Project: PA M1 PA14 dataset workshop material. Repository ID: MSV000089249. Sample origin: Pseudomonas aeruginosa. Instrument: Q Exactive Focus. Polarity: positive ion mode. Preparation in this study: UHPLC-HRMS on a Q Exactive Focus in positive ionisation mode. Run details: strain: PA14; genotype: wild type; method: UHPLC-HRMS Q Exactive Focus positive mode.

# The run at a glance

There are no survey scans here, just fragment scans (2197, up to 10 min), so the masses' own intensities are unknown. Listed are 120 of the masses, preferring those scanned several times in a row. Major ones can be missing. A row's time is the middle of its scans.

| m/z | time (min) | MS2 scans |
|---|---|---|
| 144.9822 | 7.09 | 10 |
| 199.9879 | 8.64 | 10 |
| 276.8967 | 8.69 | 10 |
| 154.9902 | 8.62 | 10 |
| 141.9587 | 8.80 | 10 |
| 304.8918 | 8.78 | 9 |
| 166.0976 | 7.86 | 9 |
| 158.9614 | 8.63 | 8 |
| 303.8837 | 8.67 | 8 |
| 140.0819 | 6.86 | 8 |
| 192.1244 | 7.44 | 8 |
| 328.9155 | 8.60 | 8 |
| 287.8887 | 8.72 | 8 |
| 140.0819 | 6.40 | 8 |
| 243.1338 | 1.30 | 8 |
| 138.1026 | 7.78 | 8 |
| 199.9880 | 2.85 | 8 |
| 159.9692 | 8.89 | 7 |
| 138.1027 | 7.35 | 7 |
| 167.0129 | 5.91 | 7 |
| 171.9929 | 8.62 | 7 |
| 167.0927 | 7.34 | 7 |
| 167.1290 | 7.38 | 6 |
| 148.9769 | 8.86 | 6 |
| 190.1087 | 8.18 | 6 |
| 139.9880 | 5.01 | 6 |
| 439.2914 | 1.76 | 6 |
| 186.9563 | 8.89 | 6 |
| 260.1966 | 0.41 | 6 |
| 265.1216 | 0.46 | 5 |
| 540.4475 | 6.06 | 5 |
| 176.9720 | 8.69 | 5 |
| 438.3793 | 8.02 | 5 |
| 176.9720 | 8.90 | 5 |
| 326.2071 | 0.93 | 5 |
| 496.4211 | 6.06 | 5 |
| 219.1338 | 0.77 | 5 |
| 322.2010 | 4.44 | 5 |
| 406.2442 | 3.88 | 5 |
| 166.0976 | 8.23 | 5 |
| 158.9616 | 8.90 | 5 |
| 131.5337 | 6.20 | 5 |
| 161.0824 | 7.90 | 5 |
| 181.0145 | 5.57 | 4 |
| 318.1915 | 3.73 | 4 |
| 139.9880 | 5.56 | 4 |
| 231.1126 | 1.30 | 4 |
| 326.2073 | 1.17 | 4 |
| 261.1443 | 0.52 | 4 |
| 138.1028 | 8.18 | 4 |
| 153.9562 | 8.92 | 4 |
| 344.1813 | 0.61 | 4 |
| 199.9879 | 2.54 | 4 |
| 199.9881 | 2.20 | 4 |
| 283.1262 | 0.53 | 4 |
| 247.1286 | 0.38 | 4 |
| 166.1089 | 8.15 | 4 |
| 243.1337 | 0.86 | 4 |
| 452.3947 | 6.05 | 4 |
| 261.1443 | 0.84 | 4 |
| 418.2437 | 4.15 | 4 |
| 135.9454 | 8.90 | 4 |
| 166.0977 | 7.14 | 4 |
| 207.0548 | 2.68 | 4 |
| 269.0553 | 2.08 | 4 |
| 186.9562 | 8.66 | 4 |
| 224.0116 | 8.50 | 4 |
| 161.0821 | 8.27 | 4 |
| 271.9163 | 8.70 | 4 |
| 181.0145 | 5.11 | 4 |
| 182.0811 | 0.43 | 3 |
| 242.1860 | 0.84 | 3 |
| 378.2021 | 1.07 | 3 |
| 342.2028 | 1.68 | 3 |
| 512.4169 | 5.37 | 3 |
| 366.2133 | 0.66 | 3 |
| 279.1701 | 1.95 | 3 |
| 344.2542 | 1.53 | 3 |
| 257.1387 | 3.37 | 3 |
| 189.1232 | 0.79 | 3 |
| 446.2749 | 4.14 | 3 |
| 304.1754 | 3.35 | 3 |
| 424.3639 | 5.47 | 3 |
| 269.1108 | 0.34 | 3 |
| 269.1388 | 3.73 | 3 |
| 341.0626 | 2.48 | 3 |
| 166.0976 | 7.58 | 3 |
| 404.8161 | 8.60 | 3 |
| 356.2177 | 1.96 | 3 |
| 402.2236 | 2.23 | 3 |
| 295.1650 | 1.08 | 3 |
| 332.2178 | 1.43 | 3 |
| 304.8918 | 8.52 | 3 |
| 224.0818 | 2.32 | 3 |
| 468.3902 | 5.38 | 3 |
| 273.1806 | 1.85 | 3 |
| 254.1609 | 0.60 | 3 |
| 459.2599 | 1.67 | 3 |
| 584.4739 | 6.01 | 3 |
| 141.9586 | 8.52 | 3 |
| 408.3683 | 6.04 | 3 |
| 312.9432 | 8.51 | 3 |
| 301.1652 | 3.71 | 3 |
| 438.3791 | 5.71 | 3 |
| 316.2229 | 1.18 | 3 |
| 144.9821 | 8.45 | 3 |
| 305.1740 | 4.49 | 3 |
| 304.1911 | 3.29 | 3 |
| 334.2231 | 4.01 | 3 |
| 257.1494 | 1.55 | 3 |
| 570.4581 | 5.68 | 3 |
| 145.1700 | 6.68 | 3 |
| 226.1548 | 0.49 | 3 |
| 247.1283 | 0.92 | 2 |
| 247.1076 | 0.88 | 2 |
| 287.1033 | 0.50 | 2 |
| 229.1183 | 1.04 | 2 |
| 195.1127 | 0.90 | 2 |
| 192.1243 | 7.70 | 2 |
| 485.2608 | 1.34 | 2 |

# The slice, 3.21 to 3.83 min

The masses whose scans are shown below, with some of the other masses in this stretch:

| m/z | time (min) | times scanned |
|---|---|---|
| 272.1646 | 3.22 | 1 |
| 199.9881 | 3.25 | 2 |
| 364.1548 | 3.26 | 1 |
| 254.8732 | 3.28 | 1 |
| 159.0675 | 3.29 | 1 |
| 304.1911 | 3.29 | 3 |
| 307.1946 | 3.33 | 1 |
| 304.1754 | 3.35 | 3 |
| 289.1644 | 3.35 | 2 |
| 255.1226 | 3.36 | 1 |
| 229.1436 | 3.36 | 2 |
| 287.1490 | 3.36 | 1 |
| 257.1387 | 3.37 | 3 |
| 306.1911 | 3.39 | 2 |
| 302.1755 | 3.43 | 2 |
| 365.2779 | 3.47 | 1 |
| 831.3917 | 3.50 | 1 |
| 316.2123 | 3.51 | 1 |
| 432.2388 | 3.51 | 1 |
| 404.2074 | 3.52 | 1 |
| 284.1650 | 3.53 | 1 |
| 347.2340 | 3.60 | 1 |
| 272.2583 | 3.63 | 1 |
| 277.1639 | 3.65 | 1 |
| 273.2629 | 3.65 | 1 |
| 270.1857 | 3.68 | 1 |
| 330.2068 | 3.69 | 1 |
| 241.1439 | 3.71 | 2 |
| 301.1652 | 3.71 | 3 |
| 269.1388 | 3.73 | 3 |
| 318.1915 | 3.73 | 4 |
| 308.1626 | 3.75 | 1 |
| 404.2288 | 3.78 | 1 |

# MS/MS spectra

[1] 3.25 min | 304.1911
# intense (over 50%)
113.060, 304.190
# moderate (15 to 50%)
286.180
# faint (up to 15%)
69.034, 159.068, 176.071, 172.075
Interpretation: Ion formula C18H26NO3+; adduct and structure open. (p = 0.97).
Fragment ions: m/z 69.034 C4H5O+ | m/z 113.060 C6H9O2+ | m/z 286.180 C18H24NO2+ loss of H2O | m/z 304.190 C18H26NO3+ (precursor)

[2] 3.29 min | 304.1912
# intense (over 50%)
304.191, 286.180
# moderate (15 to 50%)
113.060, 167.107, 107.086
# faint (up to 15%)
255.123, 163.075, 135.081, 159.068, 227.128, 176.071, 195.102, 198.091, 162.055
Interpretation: Ion formula probably C18H26NO3+. (p = 0.77).
Fragment ions: m/z 107.086 C8H11+ | m/z 113.060 C6H9O2+ | m/z 135.081 C9H11O+ | m/z 159.068 C10H9NO+• | m/z 162.055 C9H8NO2+ | m/z 163.075 C10H11O2+ | m/z 167.107 C10H15O2+ | m/z 176.071 C10H10NO2+ | m/z 195.102 C11H15O3+ | m/z 286.180 C18H24NO2+ loss of H2O | m/z 304.191 C18H26NO3+ (precursor)

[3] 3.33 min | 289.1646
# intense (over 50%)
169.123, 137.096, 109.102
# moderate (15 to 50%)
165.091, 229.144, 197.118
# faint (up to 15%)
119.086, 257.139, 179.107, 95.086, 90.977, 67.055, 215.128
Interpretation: Likely formula C14H24O6 ([M+H]+, ion C14H25O6+). (p = 0.99).
Fragment ions: m/z 95.086 C7H11+ | m/z 109.102 C8H13+ | m/z 119.086 C9H11+ | m/z 137.096 C9H13O+ | m/z 169.123 C10H17O2+ | m/z 179.107 C11H15O2+ | m/z 197.118 C11H17O3+ loss of C3H8O3 | m/z 229.144 C12H21O4+ loss of C2H4O2 | m/z 257.139 C13H21O5+ loss of CH4O

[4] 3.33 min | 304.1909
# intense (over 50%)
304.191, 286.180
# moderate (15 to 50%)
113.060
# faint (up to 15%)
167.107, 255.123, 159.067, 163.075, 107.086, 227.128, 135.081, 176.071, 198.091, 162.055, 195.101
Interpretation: Ion formula probably C18H26NO3+. (p = 0.77).
Fragment ions: m/z 107.086 C8H11+ | m/z 113.060 C6H9O2+ | m/z 135.081 C9H11O+ | m/z 162.055 C9H8NO2+ | m/z 163.075 C10H11O2+ | m/z 167.107 C10H15O2+ | m/z 176.071 C10H10NO2+ | m/z 286.180 C18H24NO2+ loss of H2O | m/z 304.191 C18H26NO3+ (precursor)

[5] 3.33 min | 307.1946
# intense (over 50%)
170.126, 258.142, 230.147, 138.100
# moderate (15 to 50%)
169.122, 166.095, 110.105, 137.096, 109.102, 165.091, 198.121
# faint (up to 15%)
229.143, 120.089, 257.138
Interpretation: Ion formula C14H28NO6+; adduct and structure open. The selected precursor is its M+1 isotope peak.

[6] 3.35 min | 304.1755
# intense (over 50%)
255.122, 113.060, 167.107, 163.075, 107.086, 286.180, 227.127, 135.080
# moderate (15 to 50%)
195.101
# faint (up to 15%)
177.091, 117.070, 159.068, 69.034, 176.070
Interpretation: Likely formula C14H22O6 ([M+NH4]+, ion C14H26NO6+). (p = 0.98).
Fragment ions: m/z 69.034 C4H5O+ | m/z 107.086 C8H11+ | m/z 113.060 C6H9O2+ | m/z 117.070 C9H9+ | m/z 135.080 C9H11O+ | m/z 163.075 C10H11O2+ | m/z 167.107 C10H15O2+ | m/z 177.091 C11H13O2+ | m/z 195.101 C11H15O3+ | m/z 227.127 C12H19O4+ loss of C2H7NO2 | m/z 255.122 C13H19O5+

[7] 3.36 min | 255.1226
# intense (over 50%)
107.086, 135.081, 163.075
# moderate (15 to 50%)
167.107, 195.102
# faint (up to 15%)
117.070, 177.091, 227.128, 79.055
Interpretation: Ion formula C13H19O5+; adduct and structure open. (p = 1.00).
Fragment ions: m/z 107.086 C8H11+ | m/z 117.070 C9H9+ | m/z 135.081 C9H11O+ | m/z 163.075 C10H11O2+ loss of C3H8O3 | m/z 167.107 C10H15O2+ loss of C3H4O3 | m/z 177.091 C11H13O2+ loss of C2H6O3 | m/z 195.102 C11H15O3+ loss of C2H4O2 | m/z 227.128 C12H19O4+ loss of CO

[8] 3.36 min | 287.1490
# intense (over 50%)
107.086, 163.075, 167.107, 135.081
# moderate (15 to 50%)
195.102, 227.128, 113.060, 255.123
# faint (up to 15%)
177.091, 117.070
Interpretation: Elutes with scan 6, and the two masses fit one molecule, C14H22O6, as [M+NH4]+ there and [M+H]+ here. The ion is then C14H23O6+.
Fragment ions: m/z 107.086 C8H11+ | m/z 113.060 C6H9O2+ | m/z 117.070 C9H9+ | m/z 135.081 C9H11O+ | m/z 167.107 C10H15O2+ | m/z 177.091 C11H13O2+ | m/z 195.102 C11H15O3+ loss of C3H8O3 | m/z 227.128 C12H19O4+ loss of C2H4O2 | m/z 255.123 C13H19O5+ loss of CH4O

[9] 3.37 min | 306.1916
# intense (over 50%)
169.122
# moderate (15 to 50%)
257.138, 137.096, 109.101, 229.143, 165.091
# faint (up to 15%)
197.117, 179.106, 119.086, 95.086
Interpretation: Comes out with scan 3, and together they fit one molecule, C14H24O6, as [M+H]+ there and [M+NH4]+ here. The ion is then C14H28NO6+.
Fragment ions: m/z 109.101 C8H13+ | m/z 119.086 C9H11+ | m/z 137.096 C9H13O+ | m/z 165.091 C10H13O2+ | m/z 169.122 C10H17O2+ | m/z 179.106 C11H15O2+ | m/z 197.117 C11H17O3+ | m/z 229.143 C12H21O4+ loss of C2H7NO2 | m/z 257.138 C13H21O5+

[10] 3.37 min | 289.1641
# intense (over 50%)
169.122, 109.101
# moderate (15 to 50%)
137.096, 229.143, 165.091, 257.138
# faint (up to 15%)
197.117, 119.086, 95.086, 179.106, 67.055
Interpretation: Likely formula C14H24O6 ([M+H]+, ion C14H25O6+). (p = 0.99).
Fragment ions: m/z 95.086 C7H11+ | m/z 109.101 C8H13+ | m/z 119.086 C9H11+ | m/z 137.096 C9H13O+ | m/z 169.122 C10H17O2+ | m/z 179.106 C11H15O2+ | m/z 197.117 C11H17O3+ loss of C3H8O3 | m/z 229.143 C12H21O4+ loss of C2H4O2 | m/z 257.138 C13H21O5+ loss of CH4O

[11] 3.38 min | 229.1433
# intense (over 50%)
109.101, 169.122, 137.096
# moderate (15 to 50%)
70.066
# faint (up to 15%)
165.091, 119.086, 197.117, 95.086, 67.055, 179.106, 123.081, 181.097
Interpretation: Precursor ion composition C12H21O4+; no structure assigned.
Fragment ions: m/z 67.055 C5H7+ | m/z 95.086 C7H11+ | m/z 109.101 C8H13+ | m/z 119.086 C9H11+ | m/z 123.081 C8H11O+ | m/z 137.096 C9H13O+ loss of C3H8O3 | m/z 165.091 C10H13O2+ | m/z 169.122 C10H17O2+ loss of C2H4O2 | m/z 179.106 C11H15O2+ | m/z 197.117 C11H17O3+ loss of CH4O

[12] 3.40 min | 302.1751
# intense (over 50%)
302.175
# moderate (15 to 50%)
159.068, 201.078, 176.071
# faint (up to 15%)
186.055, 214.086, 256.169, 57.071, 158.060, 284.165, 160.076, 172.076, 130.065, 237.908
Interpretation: Likely formula C18H23NO3 ([M+H]+, ion C18H24NO3+). (p = 0.98).
Fragment ions: m/z 57.071 C4H9+ | m/z 130.065 C9H8N+ | m/z 158.060 C10H8NO+ | m/z 159.068 C10H9NO+• | m/z 160.076 C10H10NO+ | m/z 172.076 C11H10NO+ | m/z 176.071 C10H10NO2+ | m/z 186.055 C11H8NO2+ | m/z 201.078 C12H11NO2+• | m/z 214.086 C13H12NO2+ loss of C5H12O | m/z 256.169 C17H22NO+ loss of CH2O2 | m/z 284.165 C18H22NO2+ loss of H2O | m/z 302.175 C18H24NO3+ (precursor)

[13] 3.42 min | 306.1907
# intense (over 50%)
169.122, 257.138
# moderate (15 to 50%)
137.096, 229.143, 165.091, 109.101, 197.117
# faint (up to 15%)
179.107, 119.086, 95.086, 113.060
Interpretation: Comes out with scan 3, and the two masses fit one molecule, C14H24O6, as [M+H]+ there and [M+NH4]+ here. So this ion is probably C14H28NO6+.
Fragment ions: m/z 109.101 C8H13+ | m/z 119.086 C9H11+ | m/z 137.096 C9H13O+ | m/z 165.091 C10H13O2+ | m/z 169.122 C10H17O2+ | m/z 179.107 C11H15O2+ | m/z 197.117 C11H17O3+ | m/z 229.143 C12H21O4+ loss of C2H7NO2 | m/z 257.138 C13H21O5+

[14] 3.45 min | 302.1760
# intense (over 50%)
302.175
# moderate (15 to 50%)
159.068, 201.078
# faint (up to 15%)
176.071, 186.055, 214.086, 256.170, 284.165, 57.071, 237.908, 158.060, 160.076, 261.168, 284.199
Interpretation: Likely formula C18H23NO3 ([M+H]+, ion C18H24NO3+). (p = 0.98).
Fragment ions: m/z 57.071 C4H9+ | m/z 158.060 C10H8NO+ | m/z 159.068 C10H9NO+• | m/z 160.076 C10H10NO+ | m/z 176.071 C10H10NO2+ | m/z 186.055 C11H8NO2+ | m/z 201.078 C12H11NO2+• | m/z 214.086 C13H12NO2+ loss of C5H12O | m/z 256.170 C17H22NO+ loss of CH2O2 | m/z 284.165 C18H22NO2+ loss of H2O | m/z 302.175 C18H24NO3+ (precursor)

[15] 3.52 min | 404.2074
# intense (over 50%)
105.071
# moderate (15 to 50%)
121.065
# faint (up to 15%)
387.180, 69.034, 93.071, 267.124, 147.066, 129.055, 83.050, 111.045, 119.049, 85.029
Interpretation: Likely formula C22H26O6 ([M+NH4]+, ion C22H30NO6+). (p = 0.97).
Fragment ions: m/z 69.034 C4H5O+ | m/z 83.050 C5H7O+ | m/z 93.071 C7H9+ | m/z 105.071 C8H9+ | m/z 111.045 C6H7O2+ | m/z 121.065 C8H9O+ | m/z 129.055 C6H9O3+ | m/z 147.066 C6H11O4+ | m/z 267.124 C14H19O5+ | m/z 387.180 C22H27O6+ loss of NH3
Candidates for C22H26O6 [M+NH4]+, with the chance of each: Cc1ccc(C2OC3COC(c4ccc(C)cc4)OC3C(C(O)CO)O2)cc1: 0.47 | Cc1ccc(C2OCC(C(O)C(O)C3COC(c4ccc(C)cc4)O3)O2)cc1: 0.09 | Cc1ccccc1C1OC2COC(c3ccccc3C)OC2C(C(O)CO)O1: 0.04 | Cc1ccc(C2OCC(C3OC(c4ccc(C)cc4)OC3C(O)CO)O2)cc1: 0.03 | none of these: 0.37

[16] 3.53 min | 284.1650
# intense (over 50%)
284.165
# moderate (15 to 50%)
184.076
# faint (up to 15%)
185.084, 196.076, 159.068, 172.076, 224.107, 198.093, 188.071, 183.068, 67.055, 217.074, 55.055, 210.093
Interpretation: Best formula C18H21NO2 as [M+H]+; not identified further.
Fragment ions: m/z 55.055 C4H7+ | m/z 67.055 C5H7+ | m/z 159.068 C10H9NO+• | m/z 172.076 C11H10NO+ | m/z 183.068 C12H9NO+• | m/z 184.076 C12H10NO+ | m/z 185.084 C12H11NO+• | m/z 188.071 C11H10NO2+ loss of C7H12 | m/z 196.076 C13H10NO+ loss of C5H12O | m/z 224.107 C15H14NO+ loss of C3H8O | m/z 284.165 C18H22NO2+ (precursor)

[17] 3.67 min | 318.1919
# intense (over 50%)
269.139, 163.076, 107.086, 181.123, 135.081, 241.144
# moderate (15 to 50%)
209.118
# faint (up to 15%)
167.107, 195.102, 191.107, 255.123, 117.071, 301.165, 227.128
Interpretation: Likely formula C15H24O6 ([M+NH4]+, ion C15H28NO6+). (p = 0.95).
Fragment ions: m/z 107.086 C8H11+ | m/z 117.071 C9H9+ | m/z 135.081 C9H11O+ | m/z 163.076 C10H11O2+ | m/z 167.107 C10H15O2+ | m/z 181.123 C11H17O2+ | m/z 191.107 C12H15O2+ | m/z 209.118 C12H17O3+ | m/z 241.144 C13H21O4+ loss of C2H7NO2 | m/z 255.123 C13H19O5+ | m/z 269.139 C14H21O5+ | m/z 301.165 C15H25O6+ loss of NH3

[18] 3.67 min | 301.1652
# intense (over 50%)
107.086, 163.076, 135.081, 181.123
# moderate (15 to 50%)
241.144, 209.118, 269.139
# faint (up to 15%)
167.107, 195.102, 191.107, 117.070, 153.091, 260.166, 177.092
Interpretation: Appears at about the same time as scan 17, and the two masses fit one molecule, C15H24O6, as [M+NH4]+ there and [M+H]+ here. The ion is then C15H25O6+.
Fragment ions: m/z 107.086 C8H11+ | m/z 117.070 C9H9+ | m/z 135.081 C9H11O+ | m/z 163.076 C10H11O2+ | m/z 167.107 C10H15O2+ | m/z 181.123 C11H17O2+ | m/z 191.107 C12H15O2+ | m/z 195.102 C11H15O3+ | m/z 209.118 C12H17O3+ loss of C3H8O3 | m/z 241.144 C13H21O4+ loss of C2H4O2 | m/z 269.139 C14H21O5+ loss of CH4O

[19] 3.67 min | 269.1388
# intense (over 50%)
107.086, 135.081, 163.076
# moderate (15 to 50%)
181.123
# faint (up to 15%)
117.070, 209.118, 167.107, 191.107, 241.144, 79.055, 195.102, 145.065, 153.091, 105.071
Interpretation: Ion formula C14H21O5+; adduct and structure open. (p = 1.00).
Fragment ions: m/z 79.055 C6H7+ | m/z 107.086 C8H11+ | m/z 117.070 C9H9+ | m/z 135.081 C9H11O+ | m/z 163.076 C10H11O2+ | m/z 167.107 C10H15O2+ | m/z 181.123 C11H17O2+ loss of C3H4O3 | m/z 191.107 C12H15O2+ loss of C2H6O3 | m/z 195.102 C11H15O3+ loss of C3H6O2 | m/z 209.118 C12H17O3+ loss of C2H4O2 | m/z 241.144 C13H21O4+ loss of CO

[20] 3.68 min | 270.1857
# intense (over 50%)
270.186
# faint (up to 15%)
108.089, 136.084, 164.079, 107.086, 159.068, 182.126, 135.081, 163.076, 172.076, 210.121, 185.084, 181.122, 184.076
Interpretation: By mass alone: 135.081 C9H11O+, 107.086 C8H11+.

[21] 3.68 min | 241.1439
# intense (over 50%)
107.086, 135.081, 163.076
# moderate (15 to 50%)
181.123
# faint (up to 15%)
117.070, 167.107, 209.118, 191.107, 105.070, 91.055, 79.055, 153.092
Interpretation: Likely formula C13H20O4 ([M+H]+, ion C13H21O4+). (p = 0.93).
Fragment ions: m/z 79.055 C6H7+ | m/z 91.055 C7H7+ | m/z 105.070 C8H9+ | m/z 107.086 C8H11+ | m/z 117.070 C9H9+ | m/z 135.081 C9H11O+ | m/z 163.076 C10H11O2+ | m/z 167.107 C10H15O2+ loss of C3H6O2 | m/z 181.123 C11H17O2+ loss of C2H4O2 | m/z 191.107 C12H15O2+ | m/z 209.118 C12H17O3+ loss of CH4O

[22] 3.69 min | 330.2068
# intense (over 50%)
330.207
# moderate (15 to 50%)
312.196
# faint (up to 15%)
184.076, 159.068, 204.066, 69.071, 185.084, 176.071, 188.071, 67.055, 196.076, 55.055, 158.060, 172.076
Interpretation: C20H28NO3+ fits the precursor's mass; [M+H]+ of C20H27NO3. Structure not assigned.
Fragment ions: m/z 55.055 C4H7+ | m/z 67.055 C5H7+ | m/z 69.071 C5H9+ | m/z 158.060 C10H8NO+ | m/z 159.068 C10H9NO+• | m/z 172.076 C11H10NO+ | m/z 176.071 C10H10NO2+ | m/z 184.076 C12H10NO+ | m/z 185.084 C12H11NO+• | m/z 188.071 C11H10NO2+ | m/z 204.066 C11H10NO3+ | m/z 312.196 C20H26NO2+ loss of H2O | m/z 330.207 C20H28NO3+ (precursor)

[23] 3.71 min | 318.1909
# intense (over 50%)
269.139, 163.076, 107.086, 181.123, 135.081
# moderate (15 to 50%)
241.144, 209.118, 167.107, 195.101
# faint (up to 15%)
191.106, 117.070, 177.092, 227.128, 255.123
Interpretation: Ion formula C15H28NO6+; adduct and structure open. (p = 0.96).
Fragment ions: m/z 107.086 C8H11+ | m/z 117.070 C9H9+ | m/z 135.081 C9H11O+ | m/z 163.076 C10H11O2+ | m/z 167.107 C10H15O2+ | m/z 181.123 C11H17O2+ | m/z 191.106 C12H15O2+ | m/z 209.118 C12H17O3+ | m/z 241.144 C13H21O4+ loss of C2H7NO2 | m/z 269.139 C14H21O5+

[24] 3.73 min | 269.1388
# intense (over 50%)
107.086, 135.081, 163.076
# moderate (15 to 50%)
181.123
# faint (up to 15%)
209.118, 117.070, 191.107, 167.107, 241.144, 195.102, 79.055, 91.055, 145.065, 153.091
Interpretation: Ion formula C14H21O5+; adduct and structure open. (p = 1.00).
Fragment ions: m/z 107.086 C8H11+ | m/z 117.070 C9H9+ | m/z 135.081 C9H11O+ | m/z 163.076 C10H11O2+ | m/z 167.107 C10H15O2+ | m/z 181.123 C11H17O2+ loss of C3H4O3 | m/z 191.107 C12H15O2+ loss of C2H6O3 | m/z 195.102 C11H15O3+ loss of C3H6O2 | m/z 209.118 C12H17O3+ loss of C2H4O2 | m/z 241.144 C13H21O4+ loss of CO

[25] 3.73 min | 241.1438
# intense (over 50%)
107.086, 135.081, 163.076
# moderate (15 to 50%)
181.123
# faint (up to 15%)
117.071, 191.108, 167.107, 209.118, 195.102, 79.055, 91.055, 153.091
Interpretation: Likely formula C13H20O4 ([M+H]+, ion C13H21O4+). (p = 0.94).
Fragment ions: m/z 107.086 C8H11+ | m/z 117.071 C9H9+ | m/z 135.081 C9H11O+ | m/z 163.076 C10H11O2+ | m/z 167.107 C10H15O2+ loss of C3H6O2 | m/z 181.123 C11H17O2+ loss of C2H4O2 | m/z 191.108 C12H15O2+ | m/z 209.118 C12H17O3+ loss of CH4O

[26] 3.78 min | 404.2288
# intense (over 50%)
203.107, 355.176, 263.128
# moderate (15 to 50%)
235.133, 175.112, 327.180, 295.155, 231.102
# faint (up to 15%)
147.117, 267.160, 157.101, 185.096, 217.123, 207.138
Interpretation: Likely formula C19H30O8 ([M+NH4]+, ion C19H34NO8+). (p = 0.95).
Fragment ions: m/z 147.117 C11H15+ | m/z 157.101 C12H13+ | m/z 175.112 C12H15O+ | m/z 185.096 C13H13O+ | m/z 203.107 C13H15O2+ | m/z 217.123 C14H17O2+ | m/z 267.160 C15H23O4+ | m/z 295.155 C16H23O5+ | m/z 327.180 C17H27O6+ loss of C2H7NO2 | m/z 355.176 C18H27O7+

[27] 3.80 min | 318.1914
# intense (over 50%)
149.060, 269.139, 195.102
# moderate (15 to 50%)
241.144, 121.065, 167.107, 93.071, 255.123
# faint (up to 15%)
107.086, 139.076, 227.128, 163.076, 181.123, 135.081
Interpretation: Likely formula C15H24O6 ([M+NH4]+, ion C15H28NO6+). (p = 0.98).
Fragment ions: m/z 93.071 C7H9+ | m/z 107.086 C8H11+ | m/z 121.065 C8H9O+ | m/z 135.081 C9H11O+ | m/z 139.076 C8H11O2+ | m/z 149.060 C9H9O2+ | m/z 163.076 C10H11O2+ | m/z 167.107 C10H15O2+ | m/z 181.123 C11H17O2+ | m/z 227.128 C12H19O4+ loss of C3H9NO2 | m/z 241.144 C13H21O4+ loss of C2H7NO2 | m/z 255.123 C13H19O5+ | m/z 269.139 C14H21O5+

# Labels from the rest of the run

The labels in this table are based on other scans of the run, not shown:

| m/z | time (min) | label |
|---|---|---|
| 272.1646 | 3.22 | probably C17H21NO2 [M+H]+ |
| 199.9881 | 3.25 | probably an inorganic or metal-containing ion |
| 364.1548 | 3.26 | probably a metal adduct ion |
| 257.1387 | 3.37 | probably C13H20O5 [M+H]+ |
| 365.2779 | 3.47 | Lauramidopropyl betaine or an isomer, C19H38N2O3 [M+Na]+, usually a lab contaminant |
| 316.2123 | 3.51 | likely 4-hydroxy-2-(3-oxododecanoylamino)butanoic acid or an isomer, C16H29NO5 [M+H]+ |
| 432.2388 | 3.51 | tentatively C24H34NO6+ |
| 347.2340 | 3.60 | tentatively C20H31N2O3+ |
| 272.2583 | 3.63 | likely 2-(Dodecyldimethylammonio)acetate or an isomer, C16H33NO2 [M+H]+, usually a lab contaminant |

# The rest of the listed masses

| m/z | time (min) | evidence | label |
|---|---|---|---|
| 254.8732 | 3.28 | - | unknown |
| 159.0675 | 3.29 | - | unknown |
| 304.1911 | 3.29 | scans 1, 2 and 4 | C18H26NO3+ |
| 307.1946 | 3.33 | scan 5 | perhaps an isotope peak of C14H28NO6+ |
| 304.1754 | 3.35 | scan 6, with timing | probably [M+NH4]+ of the molecule that gives 287.1490 (C14H22O6) |
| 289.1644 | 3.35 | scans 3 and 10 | probably C14H24O6 [M+H]+ |
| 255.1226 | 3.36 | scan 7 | C13H19O5+ |
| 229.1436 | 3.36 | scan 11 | C12H21O4+ |
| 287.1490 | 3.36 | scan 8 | probably C14H22O6 [M+H]+ |
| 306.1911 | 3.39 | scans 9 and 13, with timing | probably [M+NH4]+ of the molecule that gives 289.1644 (C14H24O6) |
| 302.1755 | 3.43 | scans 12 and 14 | probably C18H23NO3 [M+H]+ |
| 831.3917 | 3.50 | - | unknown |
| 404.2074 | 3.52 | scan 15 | probably C22H26O6 [M+NH4]+ |
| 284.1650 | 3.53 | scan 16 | probably C18H21NO2 [M+H]+ |
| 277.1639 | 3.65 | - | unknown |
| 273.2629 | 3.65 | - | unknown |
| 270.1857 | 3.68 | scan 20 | unknown |
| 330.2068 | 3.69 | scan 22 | probably C20H27NO3 [M+H]+ |
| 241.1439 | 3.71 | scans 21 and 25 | probably C13H20O4 [M+H]+ |
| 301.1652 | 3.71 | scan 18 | probably C15H24O6 [M+H]+ |
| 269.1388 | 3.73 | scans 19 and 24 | C14H21O5+ |
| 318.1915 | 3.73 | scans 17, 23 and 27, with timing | probably [M+NH4]+ of the molecule that gives 301.1652 (C15H24O6) |
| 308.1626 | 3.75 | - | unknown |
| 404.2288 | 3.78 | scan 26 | probably C19H30O8 [M+NH4]+ |

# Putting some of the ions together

- At 3.35 min, 2 masses probably come from one molecule, C14H24O6: 289.1644 [M+H]+ and 306.1911 [M+NH4]+.
- At 3.36 min, 2 masses probably come from one molecule, C14H22O6: 287.1490 [M+H]+ and 304.1754 [M+NH4]+.
- At 3.71 min, 2 masses probably come from one molecule, C15H24O6: 301.1652 [M+H]+ and 318.1915 [M+NH4]+.